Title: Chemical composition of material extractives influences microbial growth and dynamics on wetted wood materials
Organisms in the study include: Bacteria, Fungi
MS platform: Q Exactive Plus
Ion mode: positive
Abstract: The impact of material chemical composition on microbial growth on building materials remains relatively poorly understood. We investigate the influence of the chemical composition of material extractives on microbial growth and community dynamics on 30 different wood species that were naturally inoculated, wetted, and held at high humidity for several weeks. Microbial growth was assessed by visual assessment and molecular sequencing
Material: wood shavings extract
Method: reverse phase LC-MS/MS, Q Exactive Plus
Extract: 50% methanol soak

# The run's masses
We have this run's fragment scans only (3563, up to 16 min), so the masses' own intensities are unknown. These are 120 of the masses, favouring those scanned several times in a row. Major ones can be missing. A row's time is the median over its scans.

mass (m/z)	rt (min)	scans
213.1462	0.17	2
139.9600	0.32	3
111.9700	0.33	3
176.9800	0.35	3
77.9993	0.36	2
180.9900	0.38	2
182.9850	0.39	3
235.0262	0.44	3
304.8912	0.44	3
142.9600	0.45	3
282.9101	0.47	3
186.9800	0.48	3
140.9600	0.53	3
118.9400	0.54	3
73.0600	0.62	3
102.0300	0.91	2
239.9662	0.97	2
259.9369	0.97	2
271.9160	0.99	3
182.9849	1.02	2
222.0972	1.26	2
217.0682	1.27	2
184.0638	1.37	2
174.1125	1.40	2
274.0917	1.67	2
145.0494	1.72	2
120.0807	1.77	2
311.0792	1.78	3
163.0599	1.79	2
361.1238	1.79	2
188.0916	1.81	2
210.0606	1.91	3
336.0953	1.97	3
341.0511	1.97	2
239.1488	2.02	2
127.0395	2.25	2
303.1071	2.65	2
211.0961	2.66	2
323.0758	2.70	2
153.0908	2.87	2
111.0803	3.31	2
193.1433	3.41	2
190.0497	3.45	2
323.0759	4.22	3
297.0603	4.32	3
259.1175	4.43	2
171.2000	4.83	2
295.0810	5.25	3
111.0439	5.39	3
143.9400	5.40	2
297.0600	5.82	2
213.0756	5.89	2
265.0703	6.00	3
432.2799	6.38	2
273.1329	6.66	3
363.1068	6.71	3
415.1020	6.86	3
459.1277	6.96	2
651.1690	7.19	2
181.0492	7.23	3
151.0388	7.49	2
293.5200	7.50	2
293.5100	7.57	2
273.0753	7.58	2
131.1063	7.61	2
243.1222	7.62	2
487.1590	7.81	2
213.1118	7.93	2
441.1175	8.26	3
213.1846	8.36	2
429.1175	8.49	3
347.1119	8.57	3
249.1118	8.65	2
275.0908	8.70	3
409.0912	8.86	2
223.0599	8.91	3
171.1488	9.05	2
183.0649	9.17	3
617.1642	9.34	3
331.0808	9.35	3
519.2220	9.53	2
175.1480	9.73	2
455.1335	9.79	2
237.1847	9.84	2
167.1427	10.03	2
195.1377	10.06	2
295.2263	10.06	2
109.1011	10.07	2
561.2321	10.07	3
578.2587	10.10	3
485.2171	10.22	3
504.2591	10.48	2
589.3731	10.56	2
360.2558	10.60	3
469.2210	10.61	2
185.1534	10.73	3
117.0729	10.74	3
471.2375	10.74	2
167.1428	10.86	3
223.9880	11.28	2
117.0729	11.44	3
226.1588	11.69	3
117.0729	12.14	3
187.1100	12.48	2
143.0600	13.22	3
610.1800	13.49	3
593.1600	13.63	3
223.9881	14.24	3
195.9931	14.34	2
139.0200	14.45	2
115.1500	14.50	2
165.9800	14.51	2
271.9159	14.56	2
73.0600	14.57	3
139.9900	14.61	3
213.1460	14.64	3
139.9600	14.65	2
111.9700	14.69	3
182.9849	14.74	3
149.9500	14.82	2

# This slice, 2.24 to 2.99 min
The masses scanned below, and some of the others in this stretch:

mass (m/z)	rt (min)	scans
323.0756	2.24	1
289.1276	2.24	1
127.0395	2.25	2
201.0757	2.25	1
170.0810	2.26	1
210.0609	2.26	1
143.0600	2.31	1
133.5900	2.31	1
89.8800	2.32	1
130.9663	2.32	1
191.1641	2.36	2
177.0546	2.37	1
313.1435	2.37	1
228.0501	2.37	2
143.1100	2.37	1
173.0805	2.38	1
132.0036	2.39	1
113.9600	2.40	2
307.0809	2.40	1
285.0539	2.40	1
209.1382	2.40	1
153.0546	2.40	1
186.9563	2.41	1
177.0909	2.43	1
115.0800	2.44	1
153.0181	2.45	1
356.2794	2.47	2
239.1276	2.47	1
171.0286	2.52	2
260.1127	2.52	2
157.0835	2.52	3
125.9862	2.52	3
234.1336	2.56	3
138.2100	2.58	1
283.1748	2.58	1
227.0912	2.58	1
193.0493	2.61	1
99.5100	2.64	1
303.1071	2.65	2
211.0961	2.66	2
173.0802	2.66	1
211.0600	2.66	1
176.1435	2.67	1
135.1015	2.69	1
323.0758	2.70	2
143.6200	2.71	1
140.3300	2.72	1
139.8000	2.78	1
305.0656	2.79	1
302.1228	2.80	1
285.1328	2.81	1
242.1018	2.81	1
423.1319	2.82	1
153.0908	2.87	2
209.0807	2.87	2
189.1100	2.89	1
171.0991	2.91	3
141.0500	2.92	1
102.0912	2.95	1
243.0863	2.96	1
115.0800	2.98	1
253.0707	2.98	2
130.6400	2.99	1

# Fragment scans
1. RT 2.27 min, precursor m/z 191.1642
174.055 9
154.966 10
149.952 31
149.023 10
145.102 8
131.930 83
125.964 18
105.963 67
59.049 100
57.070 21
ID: C10H23O3+; most likely C10H22O3 as [M+H]+. No structure assigned. Some main peaks are unassigned, so the spectrum may be mixed.

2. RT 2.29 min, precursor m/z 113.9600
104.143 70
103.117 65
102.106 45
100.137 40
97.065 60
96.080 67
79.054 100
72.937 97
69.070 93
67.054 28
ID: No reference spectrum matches. No formula scored well.

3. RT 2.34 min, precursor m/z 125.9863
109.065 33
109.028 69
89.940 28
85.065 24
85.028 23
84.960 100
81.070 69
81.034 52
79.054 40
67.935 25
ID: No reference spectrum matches. No formula scored well.

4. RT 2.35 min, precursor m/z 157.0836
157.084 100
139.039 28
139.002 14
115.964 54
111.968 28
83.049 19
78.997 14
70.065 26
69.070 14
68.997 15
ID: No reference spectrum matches. No formula scored well. Small ions: 83.049 C5H7O+.

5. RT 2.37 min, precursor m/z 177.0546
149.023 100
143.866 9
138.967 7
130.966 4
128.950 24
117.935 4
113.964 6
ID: Likely Monoethyl phthalate, CCOC(=O)c1ccccc1C(=O)O or a close isomer (C10H10O4, [M+H-H2O]+).
Structure candidates for C10H10O4 [M+H-H2O]+, most likely first:
0.42 Monoethyl phthalate, CCOC(=O)c1ccccc1C(=O)O
0.58 other
Peak formulas, by exact mass:
m/z 149.023 C8H5O3+ (loss of C2H4)

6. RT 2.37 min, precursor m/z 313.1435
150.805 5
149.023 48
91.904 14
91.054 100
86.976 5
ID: Likely Benzyl butyl phthalate, CCCCOC(=O)c1ccccc1C(=O)OCc1ccccc1 or a close isomer (C19H20O4, [M+H]+). Likely class: Benzene and substituted derivatives.
Structure candidates for C19H20O4 [M+H]+, most likely first:
0.28 Benzyl butyl phthalate, CCCCOC(=O)c1ccccc1C(=O)OCc1ccccc1
0.03 1-O-benzyl 2-O-(2-methylpropyl) benzene-1,2-dicarboxylate, CC(C)COC(=O)c1ccccc1C(=O)OCc1ccccc1
0.69 other
Peak formulas, by exact mass:
m/z 91.054 C7H7+
m/z 149.023 C8H5O3+

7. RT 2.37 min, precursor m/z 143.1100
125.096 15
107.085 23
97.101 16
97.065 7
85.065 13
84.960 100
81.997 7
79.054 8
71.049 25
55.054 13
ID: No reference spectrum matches. No formula scored well.

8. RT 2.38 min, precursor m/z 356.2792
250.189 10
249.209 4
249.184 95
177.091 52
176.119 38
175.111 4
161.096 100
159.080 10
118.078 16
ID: Tentatively 1,4-bis(2-tert-butylperoxypropan-2-yl)benzene, CC(C)(C)OOC(C)(C)c1ccc(C(C)(C)OOC(C)(C)C)cc1 (C20H34O4, [M+NH4]+).
Structure candidates for C20H34O4 [M+NH4]+, most likely first:
0.57 1,4-bis(2-tert-butylperoxypropan-2-yl)benzene, CC(C)(C)OOC(C)(C)c1ccc(C(C)(C)OOC(C)(C)C)cc1
0.43 other
Peak formulas, by exact mass:
m/z 118.078 C9H10+•
m/z 159.080 C11H11O+
m/z 161.096 C11H13O+
m/z 175.111 C12H15O+
m/z 176.119 C12H16O+•
m/z 177.091 C11H13O2+

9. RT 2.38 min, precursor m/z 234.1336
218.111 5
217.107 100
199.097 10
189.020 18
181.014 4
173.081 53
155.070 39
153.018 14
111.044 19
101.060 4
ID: Composition C10H20NO5+; not identified further.
Peak formulas, by exact mass:
m/z 101.060 C5H9O2+
m/z 111.044 C6H7O2+
m/z 155.070 C8H11O3+
m/z 173.081 C8H13O4+ (loss of C2H7NO)
m/z 199.097 C10H15O4+ (loss of H2O + NH3)
m/z 217.107 C10H17O5+ (loss of NH3)

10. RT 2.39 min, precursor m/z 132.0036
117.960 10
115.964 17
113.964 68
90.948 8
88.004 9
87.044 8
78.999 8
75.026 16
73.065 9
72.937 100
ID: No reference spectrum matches. No formula scored well.

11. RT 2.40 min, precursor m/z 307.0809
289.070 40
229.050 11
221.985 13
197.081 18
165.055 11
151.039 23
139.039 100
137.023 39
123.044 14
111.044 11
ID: Composition C15H15O7+; not identified further.
Peak formulas, by exact mass:
m/z 111.044 C6H7O2+
m/z 123.044 C7H7O2+
m/z 137.023 C7H5O3+
m/z 139.039 C7H7O3+
m/z 151.039 C8H7O3+
m/z 165.055 C9H9O3+
m/z 229.050 C13H9O4+ (loss of C2H6O3)
m/z 289.070 C15H13O6+ (loss of H2O)

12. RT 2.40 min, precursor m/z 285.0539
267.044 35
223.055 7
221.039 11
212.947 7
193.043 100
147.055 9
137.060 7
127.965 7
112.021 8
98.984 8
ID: C11H13N2O5S+; most likely C11H12N2O5S as [M+H]+. No structure assigned.
Peak formulas, by exact mass:
m/z 112.021 C5H6NS+
m/z 137.060 C8H9O2+
m/z 147.055 C8H7N2O+
m/z 193.043 C9H9N2OS+ (loss of C2H4O4)
m/z 267.044 C11H11N2O4S+ (loss of H2O)

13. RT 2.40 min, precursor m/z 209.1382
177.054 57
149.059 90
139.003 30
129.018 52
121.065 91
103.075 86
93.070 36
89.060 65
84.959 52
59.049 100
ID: C9H21O5+; most likely C9H20O5 as [M+H]+. No structure assigned.
Structure candidates for C9H20O5 [M+H]+, most likely first:
0.30 COCCOCCOCCOCCO
0.70 other
Peak formulas, by exact mass:
m/z 59.049 C3H7O+
m/z 89.060 C4H9O2+
m/z 93.070 C7H9+
m/z 103.075 C5H11O2+
m/z 121.065 C8H9O+

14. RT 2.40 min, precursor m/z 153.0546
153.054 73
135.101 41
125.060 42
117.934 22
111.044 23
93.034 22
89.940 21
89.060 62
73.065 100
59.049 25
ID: Composition C8H9O3+; not identified further.

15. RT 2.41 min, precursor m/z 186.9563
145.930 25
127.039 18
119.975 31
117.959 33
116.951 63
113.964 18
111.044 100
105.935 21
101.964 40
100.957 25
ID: Reads as inorganic or metal-containing ion.

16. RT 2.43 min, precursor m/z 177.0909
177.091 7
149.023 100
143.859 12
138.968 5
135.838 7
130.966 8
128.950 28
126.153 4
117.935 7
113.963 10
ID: Composition C11H13O2+; not identified further. This ion alone may not settle the call. Some main peaks are unassigned, so the spectrum may be mixed.

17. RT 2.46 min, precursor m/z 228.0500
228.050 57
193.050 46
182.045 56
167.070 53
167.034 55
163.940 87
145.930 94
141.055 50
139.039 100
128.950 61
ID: Composition C9H10NO6+; not identified further.

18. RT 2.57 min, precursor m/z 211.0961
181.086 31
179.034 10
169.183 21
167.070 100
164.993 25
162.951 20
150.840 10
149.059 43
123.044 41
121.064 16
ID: Composition C11H15O4+; not identified further.
Peak formulas, by exact mass:
m/z 121.064 C8H9O+ (loss of C3H6O3)
m/z 123.044 C7H7O2+ (loss of C4H8O2)
m/z 149.059 C9H9O2+ (loss of C2H6O2)
m/z 167.070 C9H11O3+ (loss of C2H4O)
m/z 181.086 C10H13O3+ (loss of CH2O)

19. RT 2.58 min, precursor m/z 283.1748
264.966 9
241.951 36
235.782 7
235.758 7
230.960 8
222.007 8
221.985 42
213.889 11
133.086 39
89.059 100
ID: Tentatively Hexaethylene glycol, OCCOCCOCCOCCOCCOCCO or a related isomer (C12H26O7, [M+H]+).
Structure candidates for C12H26O7 [M+H]+, most likely first:
0.45 Hexaethylene glycol, OCCOCCOCCOCCOCCOCCO
0.55 other
Peak formulas, by exact mass:
m/z 89.059 C4H9O2+
m/z 133.086 C6H13O3+

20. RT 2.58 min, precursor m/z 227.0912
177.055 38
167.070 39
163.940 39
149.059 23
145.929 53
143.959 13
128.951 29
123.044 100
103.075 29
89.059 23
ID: Composition C11H15O5+; not identified further.
Structure candidates for C11H14O5 [M+H]+, most likely first:
0.10 Genipin, COC(=O)C1=COC(O)C2C(CO)=CCC12
0.07 epoxyserinone B, COC1=CC(=O)C2(C)OC23CC(C)OC13O
0.04 COC(=O)C1COC2OCC3(O)C=CC1C23
0.79 other
Peak formulas, by exact mass:
m/z 89.059 C4H9O2+
m/z 103.075 C5H11O2+
m/z 123.044 C7H7O2+
m/z 149.059 C9H9O2+ (loss of C2H6O3)
m/z 167.070 C9H11O3+ (loss of C2H4O2)
m/z 177.055 C10H9O3+

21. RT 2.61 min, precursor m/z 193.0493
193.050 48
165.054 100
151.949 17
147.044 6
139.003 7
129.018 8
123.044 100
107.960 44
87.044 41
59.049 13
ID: Composition C10H9O4+; not identified further.
Peak formulas, by exact mass:
m/z 123.044 C7H7O2+ (loss of C3H2O2)
m/z 129.018 C5H5O4+ (loss of C5H4)
m/z 147.044 C9H7O2+ (loss of CH2O2)
m/z 165.054 C9H9O3+ (loss of CO)
m/z 193.050 C10H9O4+ precursor

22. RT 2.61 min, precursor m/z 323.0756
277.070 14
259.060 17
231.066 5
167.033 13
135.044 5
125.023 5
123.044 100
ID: C15H15O8+; most likely C15H14O8 as [M+H]+. No structure assigned.
Peak formulas, by exact mass:
m/z 123.044 C7H7O2+
m/z 125.023 C6H5O3+
m/z 135.044 C8H7O2+
m/z 167.033 C8H7O4+
m/z 231.066 C13H11O4+ (loss of C2H4O4)
m/z 259.060 C14H11O5+ (loss of CH2O2 + H2O)
m/z 277.070 C14H13O6+ (loss of CH2O2)

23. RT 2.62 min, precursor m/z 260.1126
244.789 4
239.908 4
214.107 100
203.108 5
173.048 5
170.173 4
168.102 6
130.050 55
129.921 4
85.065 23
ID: C11H18NO6+; most likely C11H17NO6 as [M+H]+. No structure assigned. Likely class: Carboxylic acids and derivatives.
Peak formulas, by exact mass:
m/z 85.065 C5H9O+
m/z 130.050 C5H8NO3+
m/z 168.102 C9H14NO2+ (loss of C2H4O4)
m/z 214.107 C10H16NO4+ (loss of CH2O2)

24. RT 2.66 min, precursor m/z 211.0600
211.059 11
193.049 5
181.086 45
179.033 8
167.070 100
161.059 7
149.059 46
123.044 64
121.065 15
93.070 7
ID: Composition C10H11O5+; not identified further.
Peak formulas, by exact mass:
m/z 93.070 C7H9+
m/z 121.065 C8H9O+ (loss of C2H2O4)
m/z 123.044 C7H7O2+ (loss of C3H4O3)
m/z 149.059 C9H9O2+ (loss of CH2O3)
m/z 167.070 C9H11O3+ (loss of CO2)
m/z 179.033 C9H7O4+ (loss of CH4O)
m/z 193.049 C10H9O4+ (loss of H2O)
m/z 211.059 C10H11O5+ precursor

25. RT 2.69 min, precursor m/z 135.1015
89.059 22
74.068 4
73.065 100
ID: Composition C6H15O3+; not identified further. Likely class: Organooxygen compounds.
Peak formulas, by exact mass:
m/z 73.065 C4H9O+ (loss of C2H6O2)
m/z 89.059 C4H9O2+ (loss of C2H6O)

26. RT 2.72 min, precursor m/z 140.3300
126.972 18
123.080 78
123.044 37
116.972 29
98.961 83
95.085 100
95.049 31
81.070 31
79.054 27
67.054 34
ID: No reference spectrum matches. No formula scored well.

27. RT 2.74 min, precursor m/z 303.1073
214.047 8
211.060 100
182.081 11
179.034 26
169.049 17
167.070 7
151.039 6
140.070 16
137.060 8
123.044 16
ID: Tentative composition C13H19O8+. This ion alone may not settle the call.
Peak formulas, by exact mass:
m/z 123.044 C7H7O2+
m/z 137.060 C8H9O2+
m/z 151.039 C8H7O3+
m/z 167.070 C9H11O3+
m/z 169.049 C8H9O4+
m/z 211.060 C10H11O5+ (loss of C3H8O3)

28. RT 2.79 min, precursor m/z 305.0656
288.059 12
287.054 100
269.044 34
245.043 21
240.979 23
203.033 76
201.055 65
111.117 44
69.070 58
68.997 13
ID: Composition C15H13O7+; not identified further.
Peak formulas, by exact mass:
m/z 68.997 C3HO2+
m/z 201.055 C12H9O3+
m/z 203.033 C11H7O4+
m/z 245.043 C13H9O5+ (loss of C2H4O2)
m/z 269.044 C15H9O5+ (loss of 2 H2O)
m/z 287.054 C15H11O6+ (loss of H2O)

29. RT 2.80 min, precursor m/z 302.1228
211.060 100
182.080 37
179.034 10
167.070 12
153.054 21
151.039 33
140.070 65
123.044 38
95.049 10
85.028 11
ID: C13H20NO7+; most likely C13H19NO7 as [M+H]+. No structure assigned.
Peak formulas, by exact mass:
m/z 85.028 C4H5O2+
m/z 95.049 C6H7O+
m/z 123.044 C7H7O2+
m/z 140.070 C7H10NO2+
m/z 151.039 C8H7O3+
m/z 153.054 C8H9O3+
m/z 167.070 C9H11O3+
m/z 182.080 C9H12NO3+
m/z 211.060 C10H11O5+ (loss of C3H9NO2)

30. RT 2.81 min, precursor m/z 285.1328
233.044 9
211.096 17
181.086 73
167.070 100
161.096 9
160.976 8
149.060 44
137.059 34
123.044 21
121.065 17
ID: C14H21O6+; most likely C14H20O6 as [M+H]+. No structure assigned.
Peak formulas, by exact mass:
m/z 121.065 C8H9O+
m/z 123.044 C7H7O2+
m/z 137.059 C8H9O2+
m/z 149.060 C9H9O2+
m/z 161.096 C11H13O+
m/z 167.070 C9H11O3+
m/z 181.086 C10H13O3+
m/z 211.096 C11H15O4+ (loss of C3H6O2)

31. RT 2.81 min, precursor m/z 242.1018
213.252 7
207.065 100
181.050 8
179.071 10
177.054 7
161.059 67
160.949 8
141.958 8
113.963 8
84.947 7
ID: C11H16NO5+; most likely C11H12O5 as [M+NH4]+. No structure assigned.
Structure candidates for C11H12O5 [M+NH4]+, most likely first:
0.13 5-(3,4-dihydroxyphenyl)-4-oxopentanoic acid, O=C(O)CCC(=O)Cc1ccc(O)c(O)c1
0.04 O=C1CCC(Cc2cc(O)c(O)c(O)c2)O1
0.83 other
Peak formulas, by exact mass:
m/z 161.059 C10H9O2+
m/z 177.054 C10H9O3+
m/z 179.071 C10H11O3+ (loss of CH5NO2)
m/z 181.050 C9H9O4+ (loss of C2H7NO)
m/z 207.065 C11H11O4+ (loss of H2O + NH3)

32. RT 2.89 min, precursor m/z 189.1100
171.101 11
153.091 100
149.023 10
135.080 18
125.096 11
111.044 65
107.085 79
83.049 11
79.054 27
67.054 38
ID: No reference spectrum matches. No formula scored well.

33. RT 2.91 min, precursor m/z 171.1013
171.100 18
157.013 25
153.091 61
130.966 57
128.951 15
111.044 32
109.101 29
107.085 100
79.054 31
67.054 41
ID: C9H15O3+; most likely C9H14O3 as [M+H]+. No structure assigned.
Peak formulas, by exact mass:
m/z 67.054 C5H7+
m/z 79.054 C6H7+ (loss of C3H8O3)
m/z 107.085 C8H11+ (loss of CH2O2 + H2O)
m/z 109.101 C8H13+ (loss of CH2O3)
m/z 111.044 C6H7O2+ (loss of C3H8O)
m/z 153.091 C9H13O2+ (loss of H2O)
m/z 171.100 C9H15O3+ precursor

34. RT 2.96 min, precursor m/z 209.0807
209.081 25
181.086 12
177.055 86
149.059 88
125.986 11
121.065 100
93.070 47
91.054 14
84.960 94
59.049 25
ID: Composition C11H13O4+; not identified further.
Structure candidates for C11H12O4 [M+H]+, most likely first:
0.19 Sinapaldehyde, COc1cc(C=CC=O)cc(OC)c1O
0.06 Methyl ferulate, COC(=O)C=Cc1ccc(O)c(OC)c1
0.75 other
Peak formulas, by exact mass:
m/z 59.049 C3H7O+
m/z 91.054 C7H7+
m/z 93.070 C7H9+
m/z 121.065 C8H9O+ (loss of C3H4O3)
m/z 149.059 C9H9O2+ (loss of C2H4O2)
m/z 177.055 C10H9O3+ (loss of CH4O)
m/z 181.086 C10H13O3+ (loss of CO)
m/z 209.081 C11H13O4+ precursor

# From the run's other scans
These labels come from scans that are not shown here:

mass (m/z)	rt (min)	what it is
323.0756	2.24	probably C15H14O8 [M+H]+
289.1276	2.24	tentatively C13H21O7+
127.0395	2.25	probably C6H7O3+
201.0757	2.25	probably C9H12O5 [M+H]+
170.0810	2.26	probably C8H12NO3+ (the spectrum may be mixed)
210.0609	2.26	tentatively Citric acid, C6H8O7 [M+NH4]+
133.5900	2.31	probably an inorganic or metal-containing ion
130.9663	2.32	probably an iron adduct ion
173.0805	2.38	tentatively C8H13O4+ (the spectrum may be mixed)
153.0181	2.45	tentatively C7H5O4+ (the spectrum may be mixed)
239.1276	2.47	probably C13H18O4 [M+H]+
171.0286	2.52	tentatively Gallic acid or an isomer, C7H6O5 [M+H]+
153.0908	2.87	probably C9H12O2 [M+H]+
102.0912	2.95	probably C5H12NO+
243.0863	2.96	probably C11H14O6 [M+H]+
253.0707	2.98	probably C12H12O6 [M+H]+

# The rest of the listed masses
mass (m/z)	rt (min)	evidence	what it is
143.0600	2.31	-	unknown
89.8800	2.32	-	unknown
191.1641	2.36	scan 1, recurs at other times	probably C10H22O3 [M+H]+ (the spectrum may be mixed) (perhaps background, or a peak's tail)
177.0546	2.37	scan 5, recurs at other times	likely Monoethyl phthalate or an isomer, C10H10O4 [M+H-H2O]+, usually a lab contaminant (perhaps background, or a peak's tail)
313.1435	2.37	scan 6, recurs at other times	likely Benzyl butyl phthalate or an isomer, C19H20O4 [M+H]+, usually a lab contaminant (perhaps background, or a peak's tail)
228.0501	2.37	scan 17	probably C9H10NO6+
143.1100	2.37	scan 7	unknown
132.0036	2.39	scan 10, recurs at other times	unknown (perhaps background, or a peak's tail)
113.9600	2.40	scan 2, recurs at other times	unknown (perhaps background, or a peak's tail)
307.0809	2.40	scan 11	C15H15O7+
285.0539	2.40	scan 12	probably C11H12N2O5S [M+H]+
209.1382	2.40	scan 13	probably C9H20O5 [M+H]+
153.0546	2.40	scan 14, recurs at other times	probably C8H9O3+ (perhaps background, or a peak's tail)
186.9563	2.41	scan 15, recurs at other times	probably an inorganic or metal-containing ion (perhaps background, or a peak's tail)
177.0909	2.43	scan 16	probably C11H13O2+ (the spectrum may be mixed)
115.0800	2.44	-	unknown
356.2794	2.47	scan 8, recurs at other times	tentatively 1,4-bis(2-tert-butylperoxypropan-2-yl)benzene, C20H34O4 [M+NH4]+, usually a lab contaminant (perhaps background, or a peak's tail)
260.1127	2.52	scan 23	probably C11H17NO6 [M+H]+
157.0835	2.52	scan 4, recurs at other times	unknown (perhaps background, or a peak's tail)
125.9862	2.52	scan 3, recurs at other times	unknown (perhaps background, or a peak's tail)
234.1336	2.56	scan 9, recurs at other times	C10H20NO5+ (perhaps background, or a peak's tail)
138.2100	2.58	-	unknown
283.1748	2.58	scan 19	tentatively Hexaethylene glycol or an isomer, C12H26O7 [M+H]+, usually a lab contaminant
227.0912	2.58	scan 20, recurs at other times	C11H15O5+ (perhaps background, or a peak's tail)
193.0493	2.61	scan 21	C10H9O4+
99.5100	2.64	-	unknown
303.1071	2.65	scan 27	tentatively C13H19O8+
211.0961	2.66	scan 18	C11H15O4+
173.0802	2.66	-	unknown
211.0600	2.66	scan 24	C10H11O5+
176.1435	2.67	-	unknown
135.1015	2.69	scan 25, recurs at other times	C6H15O3+ (perhaps background, or a peak's tail)
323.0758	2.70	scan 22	probably C15H14O8 [M+H]+
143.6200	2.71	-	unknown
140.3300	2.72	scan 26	unknown
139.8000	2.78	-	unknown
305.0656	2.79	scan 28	C15H13O7+
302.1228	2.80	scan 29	probably C13H19NO7 [M+H]+
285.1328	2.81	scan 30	probably C14H20O6 [M+H]+
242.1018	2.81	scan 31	probably C11H12O5 [M+NH4]+
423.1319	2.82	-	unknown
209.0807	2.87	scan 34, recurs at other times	C11H13O4+ (perhaps background, or a peak's tail)
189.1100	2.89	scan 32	unknown
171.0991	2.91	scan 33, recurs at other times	probably C9H14O3 [M+H]+ (perhaps background, or a peak's tail)
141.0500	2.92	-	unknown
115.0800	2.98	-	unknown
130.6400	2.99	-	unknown